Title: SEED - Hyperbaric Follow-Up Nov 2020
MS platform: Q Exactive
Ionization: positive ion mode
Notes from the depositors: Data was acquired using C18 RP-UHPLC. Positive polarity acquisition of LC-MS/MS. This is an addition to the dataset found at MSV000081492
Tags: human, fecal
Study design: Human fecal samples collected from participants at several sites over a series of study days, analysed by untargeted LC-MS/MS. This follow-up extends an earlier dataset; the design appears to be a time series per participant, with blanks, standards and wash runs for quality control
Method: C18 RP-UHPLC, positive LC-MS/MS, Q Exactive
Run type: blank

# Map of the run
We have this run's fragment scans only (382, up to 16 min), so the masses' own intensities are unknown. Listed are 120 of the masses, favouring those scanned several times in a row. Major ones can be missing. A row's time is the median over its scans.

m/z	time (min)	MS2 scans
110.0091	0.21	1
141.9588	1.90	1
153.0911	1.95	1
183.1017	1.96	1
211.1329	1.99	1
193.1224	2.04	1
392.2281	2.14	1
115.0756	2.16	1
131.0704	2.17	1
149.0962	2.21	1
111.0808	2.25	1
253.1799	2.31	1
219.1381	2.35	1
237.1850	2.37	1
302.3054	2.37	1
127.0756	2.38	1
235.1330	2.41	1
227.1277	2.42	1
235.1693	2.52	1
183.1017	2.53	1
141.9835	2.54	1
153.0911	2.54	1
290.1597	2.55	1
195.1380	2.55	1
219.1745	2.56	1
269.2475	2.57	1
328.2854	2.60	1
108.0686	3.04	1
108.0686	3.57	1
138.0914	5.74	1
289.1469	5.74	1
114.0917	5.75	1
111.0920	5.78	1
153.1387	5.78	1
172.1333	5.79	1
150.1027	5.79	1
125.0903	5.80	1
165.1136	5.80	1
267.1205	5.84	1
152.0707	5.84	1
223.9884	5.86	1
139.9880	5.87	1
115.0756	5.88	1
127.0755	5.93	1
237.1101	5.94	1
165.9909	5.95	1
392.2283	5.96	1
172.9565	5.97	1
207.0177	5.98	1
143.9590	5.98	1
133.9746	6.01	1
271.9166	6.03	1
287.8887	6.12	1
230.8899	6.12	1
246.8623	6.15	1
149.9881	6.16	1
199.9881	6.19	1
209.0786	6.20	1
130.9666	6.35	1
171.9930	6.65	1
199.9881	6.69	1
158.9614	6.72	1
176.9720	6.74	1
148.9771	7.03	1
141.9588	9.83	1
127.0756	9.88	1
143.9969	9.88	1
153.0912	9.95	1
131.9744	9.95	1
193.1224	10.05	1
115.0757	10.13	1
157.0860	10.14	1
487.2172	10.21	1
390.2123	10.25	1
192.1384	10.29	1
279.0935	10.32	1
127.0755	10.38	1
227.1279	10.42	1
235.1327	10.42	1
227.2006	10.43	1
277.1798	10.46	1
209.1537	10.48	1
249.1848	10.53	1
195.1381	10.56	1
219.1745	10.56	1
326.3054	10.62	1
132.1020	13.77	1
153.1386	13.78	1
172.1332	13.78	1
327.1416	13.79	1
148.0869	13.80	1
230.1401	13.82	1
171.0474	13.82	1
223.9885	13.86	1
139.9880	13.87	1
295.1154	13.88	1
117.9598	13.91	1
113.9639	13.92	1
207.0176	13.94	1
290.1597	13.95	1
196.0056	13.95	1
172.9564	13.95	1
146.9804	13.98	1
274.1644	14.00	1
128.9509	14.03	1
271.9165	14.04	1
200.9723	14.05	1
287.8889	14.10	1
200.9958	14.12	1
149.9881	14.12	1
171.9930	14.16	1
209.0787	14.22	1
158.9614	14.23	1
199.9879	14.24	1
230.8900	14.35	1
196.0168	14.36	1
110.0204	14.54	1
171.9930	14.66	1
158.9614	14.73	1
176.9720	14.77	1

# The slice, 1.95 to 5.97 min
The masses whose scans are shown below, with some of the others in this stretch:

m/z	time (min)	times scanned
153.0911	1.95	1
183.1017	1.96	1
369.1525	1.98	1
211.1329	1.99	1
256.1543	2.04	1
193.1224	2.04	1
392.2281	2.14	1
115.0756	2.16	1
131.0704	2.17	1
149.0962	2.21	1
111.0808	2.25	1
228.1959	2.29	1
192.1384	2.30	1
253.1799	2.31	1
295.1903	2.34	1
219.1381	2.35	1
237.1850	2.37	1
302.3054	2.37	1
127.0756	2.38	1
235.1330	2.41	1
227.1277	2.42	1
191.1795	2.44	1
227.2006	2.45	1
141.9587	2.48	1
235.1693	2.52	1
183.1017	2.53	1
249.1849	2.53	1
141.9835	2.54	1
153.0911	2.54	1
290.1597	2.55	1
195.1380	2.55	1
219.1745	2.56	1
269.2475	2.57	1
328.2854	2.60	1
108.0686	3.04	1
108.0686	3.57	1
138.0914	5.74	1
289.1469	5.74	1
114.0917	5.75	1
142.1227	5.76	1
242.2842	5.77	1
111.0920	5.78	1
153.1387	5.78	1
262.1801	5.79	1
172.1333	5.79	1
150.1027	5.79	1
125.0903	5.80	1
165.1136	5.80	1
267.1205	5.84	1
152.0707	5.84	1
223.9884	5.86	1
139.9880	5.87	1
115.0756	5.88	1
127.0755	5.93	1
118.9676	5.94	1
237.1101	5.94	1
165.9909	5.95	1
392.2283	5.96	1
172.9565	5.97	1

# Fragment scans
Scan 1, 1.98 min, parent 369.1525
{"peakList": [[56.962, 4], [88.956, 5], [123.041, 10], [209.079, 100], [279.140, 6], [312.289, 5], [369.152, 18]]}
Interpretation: Ion formula probably C16H26NaO8+. Confidence 0.75.

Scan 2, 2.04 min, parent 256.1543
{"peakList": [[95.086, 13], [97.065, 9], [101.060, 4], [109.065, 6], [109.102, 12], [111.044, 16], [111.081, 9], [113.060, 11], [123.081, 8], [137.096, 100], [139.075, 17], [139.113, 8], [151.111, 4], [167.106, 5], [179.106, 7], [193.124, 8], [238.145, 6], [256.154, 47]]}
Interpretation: Composition C13H22NO4+; not identified further. Confidence 0.98.

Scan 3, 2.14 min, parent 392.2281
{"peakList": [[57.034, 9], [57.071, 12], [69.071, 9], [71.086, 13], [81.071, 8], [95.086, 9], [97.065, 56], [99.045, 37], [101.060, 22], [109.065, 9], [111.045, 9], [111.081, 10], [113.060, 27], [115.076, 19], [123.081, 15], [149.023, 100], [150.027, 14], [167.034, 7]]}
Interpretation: Likely formula C18H30O8 ([M+NH4]+, ion C18H34NO8+). Confidence 0.96.

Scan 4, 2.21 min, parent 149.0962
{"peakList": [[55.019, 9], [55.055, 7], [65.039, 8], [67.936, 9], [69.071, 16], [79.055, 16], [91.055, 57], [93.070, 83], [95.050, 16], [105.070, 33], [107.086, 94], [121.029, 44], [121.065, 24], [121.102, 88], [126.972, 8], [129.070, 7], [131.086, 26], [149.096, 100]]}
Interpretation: Composition C10H13O+; not identified further. Confidence 1.00.

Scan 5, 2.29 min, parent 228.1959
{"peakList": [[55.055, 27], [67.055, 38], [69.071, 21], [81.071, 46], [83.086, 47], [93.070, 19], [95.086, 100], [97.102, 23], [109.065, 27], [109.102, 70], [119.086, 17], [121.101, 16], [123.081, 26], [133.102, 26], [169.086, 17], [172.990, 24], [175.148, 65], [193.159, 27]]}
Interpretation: Composition C13H26NO2+; not identified further. Confidence 1.00.

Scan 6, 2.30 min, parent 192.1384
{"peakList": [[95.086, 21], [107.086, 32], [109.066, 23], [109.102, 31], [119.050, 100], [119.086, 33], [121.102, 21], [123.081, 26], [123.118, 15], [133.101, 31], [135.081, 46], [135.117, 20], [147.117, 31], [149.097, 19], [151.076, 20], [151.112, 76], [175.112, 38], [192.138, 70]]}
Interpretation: Composition C12H18NO+; not identified further. Confidence 1.00.

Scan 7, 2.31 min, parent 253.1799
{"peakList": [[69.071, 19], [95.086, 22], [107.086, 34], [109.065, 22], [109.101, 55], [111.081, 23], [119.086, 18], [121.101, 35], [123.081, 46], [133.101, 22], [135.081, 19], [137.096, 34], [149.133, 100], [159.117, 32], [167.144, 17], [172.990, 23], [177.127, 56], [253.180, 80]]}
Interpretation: Likely formula C15H24O3 ([M+H]+, ion C15H25O3+). Confidence 0.86.

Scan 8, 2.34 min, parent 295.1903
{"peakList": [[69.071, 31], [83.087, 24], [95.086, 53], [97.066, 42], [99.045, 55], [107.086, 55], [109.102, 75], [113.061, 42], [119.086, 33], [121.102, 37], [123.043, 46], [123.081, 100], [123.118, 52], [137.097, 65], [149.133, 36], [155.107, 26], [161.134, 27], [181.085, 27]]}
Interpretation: Composition C17H27O4+; not identified further. Confidence 0.99.

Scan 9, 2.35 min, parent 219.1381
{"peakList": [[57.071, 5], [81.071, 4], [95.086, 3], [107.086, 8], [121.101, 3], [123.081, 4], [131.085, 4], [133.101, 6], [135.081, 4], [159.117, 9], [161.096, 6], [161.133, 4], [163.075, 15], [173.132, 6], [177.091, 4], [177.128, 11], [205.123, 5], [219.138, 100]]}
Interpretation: Composition C14H19O2+; not identified further. Confidence 1.00.

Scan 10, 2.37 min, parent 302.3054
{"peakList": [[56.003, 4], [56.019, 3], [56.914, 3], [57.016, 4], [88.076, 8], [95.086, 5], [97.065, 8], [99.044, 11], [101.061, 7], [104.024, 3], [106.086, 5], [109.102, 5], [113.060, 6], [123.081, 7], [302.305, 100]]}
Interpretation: Composition C18H40NO2+; not identified further.

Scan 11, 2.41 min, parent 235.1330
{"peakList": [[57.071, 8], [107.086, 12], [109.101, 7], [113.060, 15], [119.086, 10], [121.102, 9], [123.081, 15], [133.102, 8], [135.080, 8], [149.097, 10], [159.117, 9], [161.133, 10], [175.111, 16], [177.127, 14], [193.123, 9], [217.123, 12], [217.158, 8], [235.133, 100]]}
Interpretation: Likely formula C14H18O3 ([M+H]+, ion C14H19O3+). Confidence 0.82.

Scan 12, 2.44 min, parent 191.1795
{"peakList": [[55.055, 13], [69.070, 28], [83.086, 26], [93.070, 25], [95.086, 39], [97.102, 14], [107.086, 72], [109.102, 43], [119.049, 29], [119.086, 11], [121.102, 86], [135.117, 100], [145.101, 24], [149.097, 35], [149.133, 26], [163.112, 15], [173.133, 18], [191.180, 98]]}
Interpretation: Composition C14H23+; not identified further. Confidence 1.00.

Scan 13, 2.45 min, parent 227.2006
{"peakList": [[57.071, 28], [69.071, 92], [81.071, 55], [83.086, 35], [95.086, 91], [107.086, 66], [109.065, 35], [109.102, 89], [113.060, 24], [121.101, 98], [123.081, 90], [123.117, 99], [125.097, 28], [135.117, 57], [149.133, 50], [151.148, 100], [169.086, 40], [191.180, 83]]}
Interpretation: Likely formula C14H26O2 ([M+H]+, ion C14H27O2+). Confidence 0.96.

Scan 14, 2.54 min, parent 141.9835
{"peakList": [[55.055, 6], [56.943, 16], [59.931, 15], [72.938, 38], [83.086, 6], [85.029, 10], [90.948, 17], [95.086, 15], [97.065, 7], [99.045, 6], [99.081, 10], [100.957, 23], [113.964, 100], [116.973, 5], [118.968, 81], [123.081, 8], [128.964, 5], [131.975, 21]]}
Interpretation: Likely inorganic or metal-containing ion. Confidence 0.80.

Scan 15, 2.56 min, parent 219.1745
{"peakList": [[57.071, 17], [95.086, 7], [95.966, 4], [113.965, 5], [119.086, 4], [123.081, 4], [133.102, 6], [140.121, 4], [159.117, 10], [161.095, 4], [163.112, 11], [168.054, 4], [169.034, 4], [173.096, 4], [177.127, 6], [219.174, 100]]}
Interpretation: Composition C15H23O+; not identified further. Confidence 0.97.

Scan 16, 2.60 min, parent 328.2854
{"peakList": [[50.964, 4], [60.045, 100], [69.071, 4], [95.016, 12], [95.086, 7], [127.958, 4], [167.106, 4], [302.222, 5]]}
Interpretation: Ion formula probably C19H38NO3+. Confidence 0.66.

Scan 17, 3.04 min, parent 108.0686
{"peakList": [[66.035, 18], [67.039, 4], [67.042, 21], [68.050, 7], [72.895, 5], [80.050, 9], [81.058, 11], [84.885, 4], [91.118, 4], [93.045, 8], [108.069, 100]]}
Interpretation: Neutral losses: HCN to 81.058. By mass alone: 93.045 C5H5N2+, 68.050 C4H6N+.

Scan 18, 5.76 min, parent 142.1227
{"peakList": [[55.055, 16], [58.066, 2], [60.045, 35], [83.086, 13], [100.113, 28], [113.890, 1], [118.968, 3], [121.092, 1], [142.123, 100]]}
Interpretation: Composition C8H16NO+; not identified further. Confidence 0.99.

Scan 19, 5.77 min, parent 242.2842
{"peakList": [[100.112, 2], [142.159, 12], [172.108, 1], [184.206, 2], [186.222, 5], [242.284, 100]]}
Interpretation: [M]+ of C16H36N: Tetrabutylammonium, CCCC[N+](CCCC)(CCCC)CCCC, or an isomer much like it. Confidence 0.95. Class: Organonitrogen compounds.
Possible structures for C16H36N [M]+ (probability): 0.48 Tetrabutylammonium, CCCC[N+](CCCC)(CCCC)CCCC | 0.52 not listed

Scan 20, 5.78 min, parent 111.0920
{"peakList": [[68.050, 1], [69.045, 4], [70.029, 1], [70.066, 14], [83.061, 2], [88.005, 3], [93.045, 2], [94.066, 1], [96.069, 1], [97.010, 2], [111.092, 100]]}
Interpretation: Composition C6H11N2+; not identified further. Confidence 1.00.

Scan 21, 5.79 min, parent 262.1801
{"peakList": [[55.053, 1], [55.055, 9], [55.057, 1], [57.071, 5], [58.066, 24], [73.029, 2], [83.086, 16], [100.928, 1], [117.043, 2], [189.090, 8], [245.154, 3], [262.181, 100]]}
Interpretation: Likely formula C16H23NO2 ([M+H]+, ion C16H24NO2+). Confidence 0.96.
Possible structures for C16H23NO2 [M+H]+ (probability): 0.42 Hexylcaine, CC(CNC1CCCCC1)OC(=O)c1ccccc1 | 0.04 (2,2,6,6-tetramethylpiperidin-4-yl) benzoate, CC1(C)CC(OC(=O)c2ccccc2)CC(C)(C)N1 | 0.54 not listed

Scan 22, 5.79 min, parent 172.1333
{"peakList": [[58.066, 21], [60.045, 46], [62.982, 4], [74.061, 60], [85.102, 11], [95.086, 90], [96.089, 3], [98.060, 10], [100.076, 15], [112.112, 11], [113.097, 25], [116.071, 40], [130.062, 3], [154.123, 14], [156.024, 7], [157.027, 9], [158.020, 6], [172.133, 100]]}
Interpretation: Composition C9H18NO2+; not identified further. Confidence 1.00.

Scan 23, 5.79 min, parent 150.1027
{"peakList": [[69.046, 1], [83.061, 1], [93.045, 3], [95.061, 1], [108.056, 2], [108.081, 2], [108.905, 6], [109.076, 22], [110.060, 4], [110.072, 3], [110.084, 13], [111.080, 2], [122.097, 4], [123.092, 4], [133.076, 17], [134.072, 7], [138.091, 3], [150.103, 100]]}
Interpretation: Composition C8H12N3+; not identified further. Confidence 1.00.

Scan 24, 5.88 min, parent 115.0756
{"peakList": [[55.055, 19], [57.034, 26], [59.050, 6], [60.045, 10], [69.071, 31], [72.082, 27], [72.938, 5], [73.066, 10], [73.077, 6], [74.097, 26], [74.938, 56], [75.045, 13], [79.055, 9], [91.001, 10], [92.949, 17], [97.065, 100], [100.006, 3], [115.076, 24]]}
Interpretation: Ion formula probably C6H11O2+. This ion alone may not settle the call. Confidence 0.52.

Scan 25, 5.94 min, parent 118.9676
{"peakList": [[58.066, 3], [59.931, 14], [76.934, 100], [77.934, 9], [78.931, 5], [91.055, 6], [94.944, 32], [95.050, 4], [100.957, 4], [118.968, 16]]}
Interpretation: Likely inorganic or metal-containing ion. Confidence 0.80.

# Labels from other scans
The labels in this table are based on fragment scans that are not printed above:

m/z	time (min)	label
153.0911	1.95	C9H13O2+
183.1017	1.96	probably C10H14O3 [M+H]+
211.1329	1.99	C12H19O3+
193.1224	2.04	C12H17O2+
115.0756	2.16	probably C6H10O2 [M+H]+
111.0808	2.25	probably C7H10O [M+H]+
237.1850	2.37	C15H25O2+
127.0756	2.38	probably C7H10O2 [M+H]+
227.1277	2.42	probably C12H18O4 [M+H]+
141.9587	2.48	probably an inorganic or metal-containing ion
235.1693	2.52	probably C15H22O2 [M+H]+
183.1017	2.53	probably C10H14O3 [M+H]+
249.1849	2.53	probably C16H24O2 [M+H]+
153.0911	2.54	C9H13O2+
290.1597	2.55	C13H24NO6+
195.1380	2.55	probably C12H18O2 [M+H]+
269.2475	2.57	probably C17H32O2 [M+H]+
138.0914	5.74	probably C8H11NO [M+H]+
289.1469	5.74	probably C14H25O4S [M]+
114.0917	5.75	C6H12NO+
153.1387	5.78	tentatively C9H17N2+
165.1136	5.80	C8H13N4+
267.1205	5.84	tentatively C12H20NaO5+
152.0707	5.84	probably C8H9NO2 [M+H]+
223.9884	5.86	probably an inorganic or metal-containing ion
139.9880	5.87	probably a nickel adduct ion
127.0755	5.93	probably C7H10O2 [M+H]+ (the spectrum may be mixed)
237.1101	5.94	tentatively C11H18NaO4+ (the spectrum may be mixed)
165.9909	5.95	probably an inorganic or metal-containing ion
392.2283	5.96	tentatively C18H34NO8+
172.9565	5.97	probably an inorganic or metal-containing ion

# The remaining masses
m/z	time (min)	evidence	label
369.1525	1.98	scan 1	tentatively C16H26NaO8+
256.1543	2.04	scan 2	C13H22NO4+
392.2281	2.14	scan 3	probably C18H30O8 [M+NH4]+
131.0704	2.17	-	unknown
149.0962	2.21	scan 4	C10H13O+
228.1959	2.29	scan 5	C13H26NO2+
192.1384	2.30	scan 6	C12H18NO+
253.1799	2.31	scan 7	probably C15H24O3 [M+H]+
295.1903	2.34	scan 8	C17H27O4+
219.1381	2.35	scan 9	C14H19O2+
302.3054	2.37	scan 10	probably C18H40NO2+
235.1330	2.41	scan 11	probably C14H18O3 [M+H]+
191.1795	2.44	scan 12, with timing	probably [M+H-2H2O]+ of the molecule that gives 227.2006 (C14H26O2)
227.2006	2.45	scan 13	probably C14H26O2 [M+H]+
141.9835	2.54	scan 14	probably an inorganic or metal-containing ion
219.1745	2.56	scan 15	C15H23O+
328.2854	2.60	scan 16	tentatively C19H38NO3+
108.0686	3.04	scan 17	unknown
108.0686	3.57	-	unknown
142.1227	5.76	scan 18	C8H16NO+
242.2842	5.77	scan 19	Tetrabutylammonium or an isomer, C16H36N [M]+, usually a lab contaminant
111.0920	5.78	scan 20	C6H11N2+
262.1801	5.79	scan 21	probably C16H23NO2 [M+H]+
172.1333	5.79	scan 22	C9H18NO2+
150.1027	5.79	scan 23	C8H12N3+
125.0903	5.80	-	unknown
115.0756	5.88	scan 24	tentatively C6H11O2+
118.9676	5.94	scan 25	probably an inorganic or metal-containing ion

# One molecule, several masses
- At 2.45 min, 2 masses probably come from one molecule, C14H26O2: 227.2006 [M+H]+ and 191.1795 [M+H-2H2O]+.